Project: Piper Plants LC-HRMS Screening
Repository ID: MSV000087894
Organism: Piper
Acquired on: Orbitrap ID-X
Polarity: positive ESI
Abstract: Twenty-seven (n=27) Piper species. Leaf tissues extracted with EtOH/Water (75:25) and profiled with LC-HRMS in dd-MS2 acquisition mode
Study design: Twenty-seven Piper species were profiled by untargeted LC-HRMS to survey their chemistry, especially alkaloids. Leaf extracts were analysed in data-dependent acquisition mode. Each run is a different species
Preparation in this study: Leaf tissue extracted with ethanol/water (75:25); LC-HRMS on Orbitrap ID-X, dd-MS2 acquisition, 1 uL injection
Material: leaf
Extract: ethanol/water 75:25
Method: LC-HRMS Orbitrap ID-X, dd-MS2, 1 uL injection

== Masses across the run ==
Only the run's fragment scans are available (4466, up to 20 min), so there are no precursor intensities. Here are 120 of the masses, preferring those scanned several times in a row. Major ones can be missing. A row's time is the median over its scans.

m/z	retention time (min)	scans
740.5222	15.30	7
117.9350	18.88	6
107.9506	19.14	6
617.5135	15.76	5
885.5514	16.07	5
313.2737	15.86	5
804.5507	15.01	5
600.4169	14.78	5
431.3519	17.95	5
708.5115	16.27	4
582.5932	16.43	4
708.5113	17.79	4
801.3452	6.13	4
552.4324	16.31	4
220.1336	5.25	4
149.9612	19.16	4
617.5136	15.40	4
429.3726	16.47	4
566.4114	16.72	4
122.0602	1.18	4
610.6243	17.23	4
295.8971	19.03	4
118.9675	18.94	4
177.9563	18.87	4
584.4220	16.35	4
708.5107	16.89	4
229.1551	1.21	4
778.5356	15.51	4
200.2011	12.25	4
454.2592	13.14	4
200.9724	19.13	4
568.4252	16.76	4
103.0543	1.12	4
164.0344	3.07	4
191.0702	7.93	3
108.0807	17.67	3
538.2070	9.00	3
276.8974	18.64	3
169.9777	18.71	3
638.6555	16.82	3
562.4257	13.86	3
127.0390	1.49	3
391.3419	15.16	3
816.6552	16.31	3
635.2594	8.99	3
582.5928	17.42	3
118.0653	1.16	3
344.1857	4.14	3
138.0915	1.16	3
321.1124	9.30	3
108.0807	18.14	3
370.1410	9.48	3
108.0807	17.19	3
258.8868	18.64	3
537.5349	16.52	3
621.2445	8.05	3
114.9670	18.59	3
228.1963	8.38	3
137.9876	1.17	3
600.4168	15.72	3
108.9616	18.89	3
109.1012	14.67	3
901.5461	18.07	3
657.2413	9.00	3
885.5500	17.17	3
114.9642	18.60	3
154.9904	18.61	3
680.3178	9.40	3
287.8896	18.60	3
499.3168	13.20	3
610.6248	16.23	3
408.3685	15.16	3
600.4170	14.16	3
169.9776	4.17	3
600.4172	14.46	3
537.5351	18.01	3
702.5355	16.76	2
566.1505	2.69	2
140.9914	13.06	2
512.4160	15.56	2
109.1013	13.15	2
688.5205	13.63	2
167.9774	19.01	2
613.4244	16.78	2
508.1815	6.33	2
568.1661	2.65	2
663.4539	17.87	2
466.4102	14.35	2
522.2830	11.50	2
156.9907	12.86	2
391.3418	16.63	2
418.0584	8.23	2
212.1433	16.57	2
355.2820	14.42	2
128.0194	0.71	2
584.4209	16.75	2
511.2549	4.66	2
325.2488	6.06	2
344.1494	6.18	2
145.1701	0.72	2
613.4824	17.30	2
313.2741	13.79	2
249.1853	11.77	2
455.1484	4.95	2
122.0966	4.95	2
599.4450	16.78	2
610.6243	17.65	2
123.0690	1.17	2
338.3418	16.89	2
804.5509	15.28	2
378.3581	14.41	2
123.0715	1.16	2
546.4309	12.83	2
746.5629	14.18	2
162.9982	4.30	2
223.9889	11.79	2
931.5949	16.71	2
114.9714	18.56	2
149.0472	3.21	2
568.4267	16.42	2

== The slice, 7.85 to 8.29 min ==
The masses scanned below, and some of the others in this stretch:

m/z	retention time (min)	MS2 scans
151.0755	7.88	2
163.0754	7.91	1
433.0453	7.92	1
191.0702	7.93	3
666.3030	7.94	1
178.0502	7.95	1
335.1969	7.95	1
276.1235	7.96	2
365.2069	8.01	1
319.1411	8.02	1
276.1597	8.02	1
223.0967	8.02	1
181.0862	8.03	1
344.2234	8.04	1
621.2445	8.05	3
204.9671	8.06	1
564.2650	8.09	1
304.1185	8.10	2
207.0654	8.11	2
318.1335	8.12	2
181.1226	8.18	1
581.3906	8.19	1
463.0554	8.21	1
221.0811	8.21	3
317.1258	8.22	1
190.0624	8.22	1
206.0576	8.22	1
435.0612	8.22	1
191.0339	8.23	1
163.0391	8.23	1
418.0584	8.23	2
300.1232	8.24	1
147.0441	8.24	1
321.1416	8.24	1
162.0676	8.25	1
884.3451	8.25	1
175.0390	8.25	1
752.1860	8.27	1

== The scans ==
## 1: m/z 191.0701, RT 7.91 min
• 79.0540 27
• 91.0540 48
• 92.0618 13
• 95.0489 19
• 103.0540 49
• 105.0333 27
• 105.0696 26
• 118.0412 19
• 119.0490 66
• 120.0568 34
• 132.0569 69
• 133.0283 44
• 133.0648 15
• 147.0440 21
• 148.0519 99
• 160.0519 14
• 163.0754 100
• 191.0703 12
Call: Composition C11H11O3+; not identified further. Confidence 1.00. Class: Cinnamic acids and derivatives.
Peak assignments:
- m/z 191.0703 C11H11O3+ precursor
- m/z 163.0754 C10H11O2+ (CO lost)
- m/z 160.0519 C10H8O2+•
- m/z 148.0519 C9H8O2+•
- m/z 147.0440 C9H7O2+ (C2H4O lost)
- m/z 133.0648 C9H9O+ (C2H2O2 lost)
- m/z 133.0283 C8H5O2+ (C3H6O lost)
- m/z 132.0569 C9H8O+•
- m/z 120.0568 C8H8O+•
- m/z 119.0490 C8H7O+ (C3H4O2 lost)
- m/z 118.0412 C8H6O+•
- m/z 105.0696 C8H9+ (C3H2O3 lost)
- m/z 105.0333 C7H5O+ (C4H6O2 lost)
- m/z 103.0540 C8H7+ (C3H4O3 lost)
- m/z 95.0489 C6H7O+ (C5H4O2 lost)
- m/z 92.0618 C7H8+•
- m/z 91.0540 C7H7+
- m/z 79.0540 C6H7+

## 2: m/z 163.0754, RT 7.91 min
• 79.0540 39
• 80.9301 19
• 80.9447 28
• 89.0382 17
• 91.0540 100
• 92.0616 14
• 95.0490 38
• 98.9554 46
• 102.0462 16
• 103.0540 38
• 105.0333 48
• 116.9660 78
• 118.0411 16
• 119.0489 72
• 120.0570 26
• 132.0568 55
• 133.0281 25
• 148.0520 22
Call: Composition C10H11O2+; not identified further. Possibly formed in the source. Confidence 1.00.
Peak assignments:
- m/z 148.0520 C9H8O2+•
- m/z 133.0281 C8H5O2+ (C2H6 lost)
- m/z 132.0568 C9H8O+•
- m/z 120.0570 C8H8O+•
- m/z 119.0489 C8H7O+ (C2H4O lost)
- m/z 118.0411 C8H6O+•
- m/z 105.0333 C7H5O+ (C3H6O lost)
- m/z 103.0540 C8H7+ (C2H4O2 lost)
- m/z 102.0462 C8H6+•
- m/z 95.0490 C6H7O+ (C4H4O lost)
- m/z 92.0616 C7H8+•
- m/z 91.0540 C7H7+ (C3H4O2 lost)
- m/z 89.0382 C7H5+ (C3H6O2 lost)
- m/z 79.0540 C6H7+ (C4H4O2 lost)

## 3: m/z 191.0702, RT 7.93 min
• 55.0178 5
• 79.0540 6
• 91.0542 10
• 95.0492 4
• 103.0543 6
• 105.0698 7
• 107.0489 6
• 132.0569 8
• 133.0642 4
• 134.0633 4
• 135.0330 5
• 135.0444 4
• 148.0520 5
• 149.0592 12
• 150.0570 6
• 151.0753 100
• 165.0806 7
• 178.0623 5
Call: Composition C11H11O3+; not identified further. Confidence 0.90.
Peak assignments:
- m/z 149.0592 C9H9O2+ (C2H2O lost)
- m/z 135.0444 C8H7O2+ (C3H4O lost)
- m/z 133.0642 C9H9O+ (C2H2O2 lost)
- m/z 107.0489 C7H7O+ (C4H4O2 lost)
- m/z 105.0698 C8H9+ (C3H2O3 lost)
- m/z 103.0543 C8H7+ (C3H4O3 lost)
- m/z 95.0492 C6H7O+ (C5H4O2 lost)
- m/z 91.0542 C7H7+
- m/z 79.0540 C6H7+
- m/z 55.0178 C3H3O+

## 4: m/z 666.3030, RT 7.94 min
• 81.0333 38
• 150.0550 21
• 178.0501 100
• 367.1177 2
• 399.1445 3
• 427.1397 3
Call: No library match. Candidate ion formulas, none certain: C35H44N3O10+ 0.13. Small ions: 81.0333 C5H5O+.

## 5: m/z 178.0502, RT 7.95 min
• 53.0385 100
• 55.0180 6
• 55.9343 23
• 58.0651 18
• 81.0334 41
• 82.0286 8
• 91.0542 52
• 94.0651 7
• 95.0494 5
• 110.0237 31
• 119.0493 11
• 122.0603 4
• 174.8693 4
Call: Composition C9H8NO3+; not identified further. Confidence 1.00.
Peak assignments:
- m/z 119.0493 C8H7O+ (CHNO2 lost)
- m/z 110.0237 C5H4NO2+ (C4H4O lost)
- m/z 95.0494 C6H7O+ (C3HNO2 lost)
- m/z 94.0651 C6H8N+ (C3O3 lost)
- m/z 91.0542 C7H7+ (C2HNO3 lost)
- m/z 82.0286 C4H4NO+ (C5H4O2 lost)
- m/z 81.0334 C5H5O+ (C4H3NO2 lost)
- m/z 55.0180 C3H3O+
- m/z 53.0385 C4H5+

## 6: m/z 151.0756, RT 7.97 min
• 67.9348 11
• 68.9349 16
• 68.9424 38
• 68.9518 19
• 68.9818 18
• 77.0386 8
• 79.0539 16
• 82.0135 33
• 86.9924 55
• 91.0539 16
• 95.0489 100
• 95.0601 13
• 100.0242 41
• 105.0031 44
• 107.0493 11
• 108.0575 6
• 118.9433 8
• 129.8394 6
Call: Composition C9H11O2+; not identified further. Much of the strong signal is not assigned to this ion.

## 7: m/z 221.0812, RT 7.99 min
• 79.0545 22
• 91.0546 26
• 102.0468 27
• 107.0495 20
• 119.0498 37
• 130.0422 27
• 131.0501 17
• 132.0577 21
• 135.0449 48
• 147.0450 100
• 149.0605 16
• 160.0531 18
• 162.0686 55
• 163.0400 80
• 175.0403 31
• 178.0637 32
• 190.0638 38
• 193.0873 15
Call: Formula only (level 4): ion C12H13O4+; adduct uncertain.
Peak assignments:
- m/z 149.0605 C9H9O2+ (C3H4O2 lost)
- m/z 135.0449 C8H7O2+ (C4H6O2 lost)
- m/z 132.0577 C9H8O+•
- m/z 119.0498 C8H7O+
- m/z 107.0495 C7H7O+
- m/z 102.0468 C8H6+•
- m/z 91.0546 C7H7+
- m/z 79.0545 C6H7+

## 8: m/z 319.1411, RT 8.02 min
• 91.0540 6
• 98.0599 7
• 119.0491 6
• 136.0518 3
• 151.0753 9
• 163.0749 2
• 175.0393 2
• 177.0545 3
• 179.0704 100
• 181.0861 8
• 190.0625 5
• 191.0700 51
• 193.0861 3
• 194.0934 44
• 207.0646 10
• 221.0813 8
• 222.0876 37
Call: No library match. Candidate ion formulas, none certain: C15H19N4O4+ 0.11. Small ions: 98.0599 C5H8NO+, 91.0540 C7H7+.

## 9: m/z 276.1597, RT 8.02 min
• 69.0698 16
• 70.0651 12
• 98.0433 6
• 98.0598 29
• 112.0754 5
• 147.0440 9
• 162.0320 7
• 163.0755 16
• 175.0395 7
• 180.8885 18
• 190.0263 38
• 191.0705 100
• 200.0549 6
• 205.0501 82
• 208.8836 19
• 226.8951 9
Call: Ion C16H22NO3+, likely [M+H]+ of C16H21NO3; structure open. Confidence 0.96. Class: Cinnamic acids and derivatives.
Peak assignments:
- m/z 191.0705 C11H11O3+ (C5H11N lost)
- m/z 175.0395 C10H7O3+
- m/z 163.0755 C10H11O2+
- m/z 147.0440 C9H7O2+
- m/z 112.0754 C6H10NO+
- m/z 98.0598 C5H8NO+
- m/z 70.0651 C4H8N+
- m/z 69.0698 C5H9+

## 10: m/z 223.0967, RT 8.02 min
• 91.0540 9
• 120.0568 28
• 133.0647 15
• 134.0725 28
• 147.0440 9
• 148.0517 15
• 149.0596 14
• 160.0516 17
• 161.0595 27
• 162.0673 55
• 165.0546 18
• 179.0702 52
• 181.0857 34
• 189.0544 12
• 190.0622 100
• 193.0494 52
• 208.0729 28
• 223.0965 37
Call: Composition C12H15O4+; not identified further. Confidence 1.00. Class: Indanes.
Peak assignments:
- m/z 223.0965 C12H15O4+ precursor
- m/z 208.0729 C11H12O4+•
- m/z 193.0494 C10H9O4+ (C2H6 lost)
- m/z 190.0622 C11H10O3+•
- m/z 189.0544 C11H9O3+
- m/z 181.0857 C10H13O3+ (C2H2O lost)
- m/z 179.0702 C10H11O3+ (C2H4O lost)
- m/z 165.0546 C9H9O3+ (C3H6O lost)
- m/z 162.0673 C10H10O2+•
- m/z 161.0595 C10H9O2+ (C2H6O2 lost)
- m/z 160.0516 C10H8O2+•
- m/z 149.0596 C9H9O2+ (C3H6O2 lost)
- m/z 148.0517 C9H8O2+•
- m/z 147.0440 C9H7O2+ (C3H8O2 lost)
- m/z 134.0725 C9H10O+•
- m/z 133.0647 C9H9O+ (C3H6O3 lost)
- m/z 120.0568 C8H8O+•
- m/z 91.0540 C7H7+

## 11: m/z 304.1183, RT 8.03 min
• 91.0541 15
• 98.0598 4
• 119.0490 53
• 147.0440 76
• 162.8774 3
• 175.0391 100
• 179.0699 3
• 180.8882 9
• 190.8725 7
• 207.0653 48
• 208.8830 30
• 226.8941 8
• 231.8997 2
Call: Composition C16H18NO5+; not identified further. Confidence 1.00. Class: Cinnamic acids and derivatives.
Peak assignments:
- m/z 207.0653 C11H11O4+ (C5H7NO lost)
- m/z 175.0391 C10H7O3+
- m/z 147.0440 C9H7O2+
- m/z 119.0490 C8H7O+
- m/z 91.0541 C7H7+

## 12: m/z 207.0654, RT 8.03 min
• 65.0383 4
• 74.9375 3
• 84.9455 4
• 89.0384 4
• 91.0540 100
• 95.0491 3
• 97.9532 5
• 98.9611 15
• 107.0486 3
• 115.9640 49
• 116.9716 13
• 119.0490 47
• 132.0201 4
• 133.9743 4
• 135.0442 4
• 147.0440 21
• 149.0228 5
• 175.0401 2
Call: Composition C11H11O4+; not identified further. Confidence 1.00.
Peak assignments:
- m/z 149.0228 C8H5O3+ (C3H6O lost)
- m/z 147.0440 C9H7O2+ (C2H4O2 lost)
- m/z 119.0490 C8H7O+ (C3H4O3 lost)
- m/z 91.0540 C7H7+
- m/z 65.0383 C5H5+

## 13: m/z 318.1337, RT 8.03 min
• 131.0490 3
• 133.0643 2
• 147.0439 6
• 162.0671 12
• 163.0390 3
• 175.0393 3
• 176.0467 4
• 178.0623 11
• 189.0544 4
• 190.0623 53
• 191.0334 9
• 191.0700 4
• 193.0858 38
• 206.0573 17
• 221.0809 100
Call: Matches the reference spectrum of Piperlongumine. Formula C17H19NO5, ion [M+H]+, structure COc1cc(C=CC(=O)N2CCC=CC2=O)cc(OC)c1OC. Compound class: Cinnamic acids and derivatives.
Peak assignments:
- m/z 221.0809 C12H13O4+ (piece *C(=O)C=Cc1cc(OC)c(OC)c(OC)c1)
- m/z 206.0573 C11H10O4+•
- m/z 193.0858 C11H13O3+ (piece *C=Cc1cc(OC)c(OC)c(OC)c1)
- m/z 191.0700 C11H11O3+
- m/z 191.0334 C10H7O4+
- m/z 190.0623 C11H10O3+•
- m/z 189.0544 C11H9O3+
- m/z 178.0623 C10H10O3+•
- m/z 175.0393 C10H7O3+
- m/z 163.0390 C9H7O3+ caffeoyl acylium
- m/z 162.0671 C10H10O2+•
- m/z 147.0439 C9H7O2+ coumaroyl acylium
- m/z 133.0643 C9H9O+

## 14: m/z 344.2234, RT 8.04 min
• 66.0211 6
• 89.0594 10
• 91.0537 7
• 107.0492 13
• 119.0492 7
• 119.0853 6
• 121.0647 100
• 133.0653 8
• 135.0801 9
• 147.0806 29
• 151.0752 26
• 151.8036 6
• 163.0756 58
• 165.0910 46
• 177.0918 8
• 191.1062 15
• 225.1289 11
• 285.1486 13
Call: Tentative composition C21H30NO3+. Confidence 0.64.
Peak assignments:
- m/z 285.1486 C18H21O3+ (C3H9N lost)
- m/z 191.1062 C12H15O2+
- m/z 177.0918 C11H13O2+
- m/z 165.0910 C10H13O2+
- m/z 163.0756 C10H11O2+
- m/z 151.0752 C9H11O2+
- m/z 147.0806 C10H11O+
- m/z 135.0801 C9H11O+
- m/z 133.0653 C9H9O+
- m/z 121.0647 C8H9O+
- m/z 119.0853 C9H11+
- m/z 119.0492 C8H7O+
- m/z 107.0492 C7H7O+
- m/z 91.0537 C7H7+

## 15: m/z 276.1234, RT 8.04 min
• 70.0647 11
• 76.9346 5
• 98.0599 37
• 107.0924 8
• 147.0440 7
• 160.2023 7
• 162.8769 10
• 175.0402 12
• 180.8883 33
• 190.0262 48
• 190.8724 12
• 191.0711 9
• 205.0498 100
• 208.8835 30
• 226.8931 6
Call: Ion C15H18NO4+, likely [M+H]+ of C15H17NO4; structure open. Confidence 0.98.
Peak assignments:
- m/z 205.0498 C11H9O4+ (C4H9N lost)
- m/z 190.0262 C10H6O4+•
- m/z 147.0440 C9H7O2+
- m/z 98.0599 C5H8NO+
- m/z 70.0647 C4H8N+
Ranked candidates for C15H17NO4 [M+H]+:
- COc1cc2c(cc1C=CC(=O)N1CCCC1)OCO2: 20%
- COc1cc(C=CC(=O)N2CCCC2)cc2c1OCO2: 5%
- something else: 75%

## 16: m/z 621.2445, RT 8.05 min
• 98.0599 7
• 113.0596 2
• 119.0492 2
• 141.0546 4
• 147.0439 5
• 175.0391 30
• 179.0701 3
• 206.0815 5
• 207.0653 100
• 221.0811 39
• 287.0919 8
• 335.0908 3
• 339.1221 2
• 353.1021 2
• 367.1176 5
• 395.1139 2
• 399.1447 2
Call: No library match. Candidate ion formulas, none certain: C33H37N2O10+ 0.18. Small ions: 98.0599 C5H8NO+.

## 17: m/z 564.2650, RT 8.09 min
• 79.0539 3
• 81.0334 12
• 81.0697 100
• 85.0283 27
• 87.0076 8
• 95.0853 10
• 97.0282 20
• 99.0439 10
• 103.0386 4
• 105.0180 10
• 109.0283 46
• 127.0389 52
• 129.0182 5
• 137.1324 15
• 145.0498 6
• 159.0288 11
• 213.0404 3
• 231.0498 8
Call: Ion C25H42NO13+, likely [M+NH4]+ of C25H38O13; structure open. Confidence 0.99.
Peak assignments:
- m/z 231.0498 C9H11O7+
- m/z 159.0288 C6H7O5+
- m/z 145.0498 C6H9O4+
- m/z 137.1324 C10H17+
- m/z 129.0182 C5H5O4+
- m/z 127.0389 C6H7O3+
- m/z 109.0283 C6H5O2+
- m/z 105.0180 C3H5O4+
- m/z 103.0386 C4H7O3+
- m/z 99.0439 C5H7O2+
- m/z 97.0282 C5H5O2+
- m/z 95.0853 C7H11+
- m/z 87.0076 C3H3O3+
- m/z 85.0283 C4H5O2+
- m/z 81.0697 C6H9+
- m/z 81.0334 C5H5O+

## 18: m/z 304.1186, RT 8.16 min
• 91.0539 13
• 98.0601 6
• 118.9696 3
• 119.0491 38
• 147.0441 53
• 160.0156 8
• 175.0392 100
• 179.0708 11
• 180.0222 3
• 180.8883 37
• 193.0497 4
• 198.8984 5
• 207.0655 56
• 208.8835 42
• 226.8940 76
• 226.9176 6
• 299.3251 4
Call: Composition C16H18NO5+; not identified further. Confidence 1.00. Class: Cinnamic acids and derivatives.
Peak assignments:
- m/z 207.0655 C11H11O4+ (C5H7NO lost)
- m/z 179.0708 C10H11O3+
- m/z 175.0392 C10H7O3+
- m/z 147.0441 C9H7O2+
- m/z 119.0491 C8H7O+
- m/z 98.0601 C5H8NO+
- m/z 91.0539 C7H7+

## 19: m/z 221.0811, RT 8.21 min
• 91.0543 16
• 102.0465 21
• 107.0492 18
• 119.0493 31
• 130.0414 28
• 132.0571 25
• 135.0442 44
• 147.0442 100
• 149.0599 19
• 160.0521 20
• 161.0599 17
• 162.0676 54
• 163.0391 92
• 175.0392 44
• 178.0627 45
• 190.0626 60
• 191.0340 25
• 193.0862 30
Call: Composition C12H13O4+; not identified further. Confidence 1.00. Class: Cinnamic acids and derivatives. Possibly formed in the source.
Peak assignments:
- m/z 193.0862 C11H13O3+ (CO lost)
- m/z 191.0340 C10H7O4+ (C2H6 lost)
- m/z 190.0626 C11H10O3+•
- m/z 178.0627 C10H10O3+•
- m/z 175.0392 C10H7O3+ (C2H6O lost)
- m/z 163.0391 C9H7O3+ (C3H6O lost)
- m/z 162.0676 C10H10O2+•
- m/z 161.0599 C10H9O2+ (C2H4O2 lost)
- m/z 160.0521 C10H8O2+•
- m/z 149.0599 C9H9O2+ (C3H4O2 lost)
- m/z 147.0442 C9H7O2+ (C3H6O2 lost)
- m/z 135.0442 C8H7O2+ (C4H6O2 lost)
- m/z 132.0571 C9H8O+•
- m/z 130.0414 C9H6O+•
- m/z 119.0493 C8H7O+
- m/z 107.0492 C7H7O+
- m/z 102.0465 C8H6+•
- m/z 91.0543 C7H7+

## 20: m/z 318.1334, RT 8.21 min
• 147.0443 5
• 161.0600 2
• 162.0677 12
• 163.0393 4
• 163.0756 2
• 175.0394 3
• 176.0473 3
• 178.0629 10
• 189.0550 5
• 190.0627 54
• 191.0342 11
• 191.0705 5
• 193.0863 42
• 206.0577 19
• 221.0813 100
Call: Neutral formula C17H19NO5 ([M+H]+); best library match Piperlongumine, SMILES COc1cc(C=CC(=O)N2CCC=CC2=O)cc(OC)c1OC. Compound class: Cinnamic acids and derivatives.
Peak assignments:
- m/z 221.0813 C12H13O4+ (piece *C(=O)C=Cc1cc(OC)c(OC)c(OC)c1)
- m/z 206.0577 C11H10O4+•
- m/z 193.0863 C11H13O3+ (piece *C=Cc1cc(OC)c(OC)c(OC)c1)
- m/z 191.0705 C11H11O3+
- m/z 191.0342 C10H7O4+
- m/z 190.0627 C11H10O3+•
- m/z 189.0550 C11H9O3+
- m/z 175.0394 C10H7O3+
- m/z 163.0756 C10H11O2+
- m/z 163.0393 C9H7O3+ caffeoyl acylium
- m/z 162.0677 C10H10O2+•
- m/z 161.0600 C10H9O2+
- m/z 147.0443 C9H7O2+ coumaroyl acylium

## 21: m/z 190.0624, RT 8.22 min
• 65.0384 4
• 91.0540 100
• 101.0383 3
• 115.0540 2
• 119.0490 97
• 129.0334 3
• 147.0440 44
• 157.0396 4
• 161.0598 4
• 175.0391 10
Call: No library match. Candidate ion formulas, none certain: C7H13NO3P+ 0.24. Small ions: 91.0540 C7H7+.

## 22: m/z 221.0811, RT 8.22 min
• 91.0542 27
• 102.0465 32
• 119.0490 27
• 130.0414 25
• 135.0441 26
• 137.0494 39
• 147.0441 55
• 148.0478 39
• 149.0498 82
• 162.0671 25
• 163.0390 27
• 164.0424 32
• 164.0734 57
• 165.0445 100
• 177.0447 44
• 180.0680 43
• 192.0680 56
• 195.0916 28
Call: Composition C12H13O4+; not identified further. This scan alone may not settle the call. Much of the strong signal is not assigned to this ion.

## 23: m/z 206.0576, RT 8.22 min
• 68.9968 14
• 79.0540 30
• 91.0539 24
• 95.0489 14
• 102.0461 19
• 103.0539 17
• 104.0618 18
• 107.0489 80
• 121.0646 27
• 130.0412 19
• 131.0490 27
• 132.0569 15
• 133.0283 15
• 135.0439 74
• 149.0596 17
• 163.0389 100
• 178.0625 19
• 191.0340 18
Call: Reads as calcium adduct ion (CaC5H14N2O4+). Confidence 0.56.

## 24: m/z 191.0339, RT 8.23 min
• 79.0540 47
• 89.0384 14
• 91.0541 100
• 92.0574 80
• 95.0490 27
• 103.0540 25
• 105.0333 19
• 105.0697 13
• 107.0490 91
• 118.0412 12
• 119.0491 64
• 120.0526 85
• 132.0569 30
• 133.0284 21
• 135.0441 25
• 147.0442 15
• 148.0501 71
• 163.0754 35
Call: Ion C10H7O4+, likely [M+H]+ of C10H6O4; structure open.

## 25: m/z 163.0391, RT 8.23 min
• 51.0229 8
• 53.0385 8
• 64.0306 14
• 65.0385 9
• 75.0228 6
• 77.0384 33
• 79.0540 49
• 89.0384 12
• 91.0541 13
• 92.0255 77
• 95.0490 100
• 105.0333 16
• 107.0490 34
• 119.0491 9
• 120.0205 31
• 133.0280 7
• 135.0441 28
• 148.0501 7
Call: Composition C9H7O3+; not identified further. Confidence 1.00.
Peak assignments:
- m/z 135.0441 C8H7O2+ (CO lost)
- m/z 133.0280 C8H5O2+ (CH2O lost)
- m/z 120.0205 C7H4O2+•
- m/z 119.0491 C8H7O+ (CO2 lost)
- m/z 107.0490 C7H7O+ (C2O2 lost)
- m/z 105.0333 C7H5O+ (C2H2O2 lost)
- m/z 92.0255 C6H4O+•
- m/z 91.0541 C7H7+ (C2O3 lost)
- m/z 89.0384 C7H5+ (C2H2O3 lost)
- m/z 79.0540 C6H7+ (C3O3 lost)
- m/z 77.0384 C6H5+ (C3H2O3 lost)
- m/z 65.0385 C5H5+ (C4H2O3 lost)
- m/z 64.0306 C5H4+•
- m/z 51.0229 C4H3+

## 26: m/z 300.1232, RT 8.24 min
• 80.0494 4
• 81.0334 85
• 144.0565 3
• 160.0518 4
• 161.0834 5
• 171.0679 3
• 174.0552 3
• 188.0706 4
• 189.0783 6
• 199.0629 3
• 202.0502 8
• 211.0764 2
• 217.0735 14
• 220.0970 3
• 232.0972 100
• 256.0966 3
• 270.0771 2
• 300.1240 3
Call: Ion C17H18NO4+, likely [M+H]+ of C17H17NO4; structure open. Confidence 0.95.
Peak assignments:
- m/z 300.1240 C17H18NO4+ precursor
- m/z 232.0972 C13H14NO3+ (C4H4O lost)
- m/z 217.0735 C12H11NO3+•
- m/z 202.0502 C11H8NO3+ (C6H10O lost)
- m/z 188.0706 C11H10NO2+
- m/z 81.0334 C5H5O+

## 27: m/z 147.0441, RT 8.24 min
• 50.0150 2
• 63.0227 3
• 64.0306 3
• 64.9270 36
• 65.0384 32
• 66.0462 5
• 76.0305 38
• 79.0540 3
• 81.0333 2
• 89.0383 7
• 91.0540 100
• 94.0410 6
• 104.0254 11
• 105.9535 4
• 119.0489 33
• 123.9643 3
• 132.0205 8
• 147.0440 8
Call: Composition C9H7O2+; not identified further. Confidence 0.98.
Peak assignments:
- m/z 147.0440 C9H7O2+ precursor
- m/z 119.0489 C8H7O+ (CO lost)
- m/z 104.0254 C7H4O+•
- m/z 91.0540 C7H7+ (C2O2 lost)
- m/z 89.0383 C7H5+ (C2H2O2 lost)
- m/z 76.0305 C6H4+•
- m/z 65.0384 C5H5+ (C4H2O2 lost)

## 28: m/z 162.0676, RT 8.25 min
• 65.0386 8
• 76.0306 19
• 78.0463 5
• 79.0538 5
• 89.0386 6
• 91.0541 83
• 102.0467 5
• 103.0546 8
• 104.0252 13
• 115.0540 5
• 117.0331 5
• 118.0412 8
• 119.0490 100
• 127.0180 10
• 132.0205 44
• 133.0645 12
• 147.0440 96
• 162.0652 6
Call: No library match. No confident formula. Small ions: 103.0546 C8H7+, 91.0541 C7H7+, 89.0386 C7H5+, 79.0538 C6H7+, 65.0386 C5H5+.

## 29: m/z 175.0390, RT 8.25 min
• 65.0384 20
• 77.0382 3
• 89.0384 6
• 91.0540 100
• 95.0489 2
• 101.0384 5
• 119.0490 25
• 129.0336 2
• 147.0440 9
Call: Composition C10H7O3+; not identified further. Possibly formed in the source. Confidence 1.00.
Peak assignments:
- m/z 147.0440 C9H7O2+ (CO lost)
- m/z 119.0490 C8H7O+ (C2O2 lost)
- m/z 101.0384 C8H5+ (C2H2O3 lost)
- m/z 91.0540 C7H7+ (C3O3 lost)
- m/z 89.0384 C7H5+ (C3H2O3 lost)

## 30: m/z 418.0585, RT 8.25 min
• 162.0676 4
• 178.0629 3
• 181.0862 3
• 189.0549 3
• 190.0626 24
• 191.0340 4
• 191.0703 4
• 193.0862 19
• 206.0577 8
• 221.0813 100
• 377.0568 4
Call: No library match. Candidate ion formulas, none certain: C19H16NO8S+ 0.39.

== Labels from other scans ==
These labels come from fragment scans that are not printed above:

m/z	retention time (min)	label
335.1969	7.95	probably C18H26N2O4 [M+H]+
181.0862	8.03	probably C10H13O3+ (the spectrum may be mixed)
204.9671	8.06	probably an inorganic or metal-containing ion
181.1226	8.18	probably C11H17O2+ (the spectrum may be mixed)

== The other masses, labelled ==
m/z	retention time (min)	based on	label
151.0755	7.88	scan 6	probably C9H11O2+ (the spectrum may be mixed)
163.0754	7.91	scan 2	C10H11O2+
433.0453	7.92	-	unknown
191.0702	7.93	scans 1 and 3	C11H11O3+
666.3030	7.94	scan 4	unknown
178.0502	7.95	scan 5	C9H8NO3+
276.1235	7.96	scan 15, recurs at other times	probably C15H17NO4 [M+H]+ (perhaps background, or a peak's tail)
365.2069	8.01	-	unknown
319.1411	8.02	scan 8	unknown
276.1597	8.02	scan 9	probably C16H21NO3 [M+H]+
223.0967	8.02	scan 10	C12H15O4+
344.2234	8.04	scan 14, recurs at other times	tentatively C21H30NO3+ (perhaps background, or a peak's tail)
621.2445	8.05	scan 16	unknown
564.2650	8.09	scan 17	probably C25H38O13 [M+NH4]+
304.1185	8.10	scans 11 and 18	C16H18NO5+
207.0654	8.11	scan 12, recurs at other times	C11H11O4+ (perhaps background, or a peak's tail)
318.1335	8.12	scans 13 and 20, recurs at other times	putatively Piperlongumine, C17H19NO5 [M+H]+ (perhaps background, or a peak's tail)
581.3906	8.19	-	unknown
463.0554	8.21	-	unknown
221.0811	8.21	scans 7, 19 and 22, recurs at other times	C12H13O4+ (perhaps background, or a peak's tail)
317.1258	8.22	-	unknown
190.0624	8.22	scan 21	unknown
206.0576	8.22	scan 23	probably a calcium adduct ion
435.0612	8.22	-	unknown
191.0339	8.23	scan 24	probably C10H6O4 [M+H]+
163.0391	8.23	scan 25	C9H7O3+
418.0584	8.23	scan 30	unknown
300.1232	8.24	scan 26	probably C17H17NO4 [M+H]+
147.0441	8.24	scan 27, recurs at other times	C9H7O2+ (perhaps background, or a peak's tail)
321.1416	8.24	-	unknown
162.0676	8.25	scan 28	unknown
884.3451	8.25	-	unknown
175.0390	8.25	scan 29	C10H7O3+
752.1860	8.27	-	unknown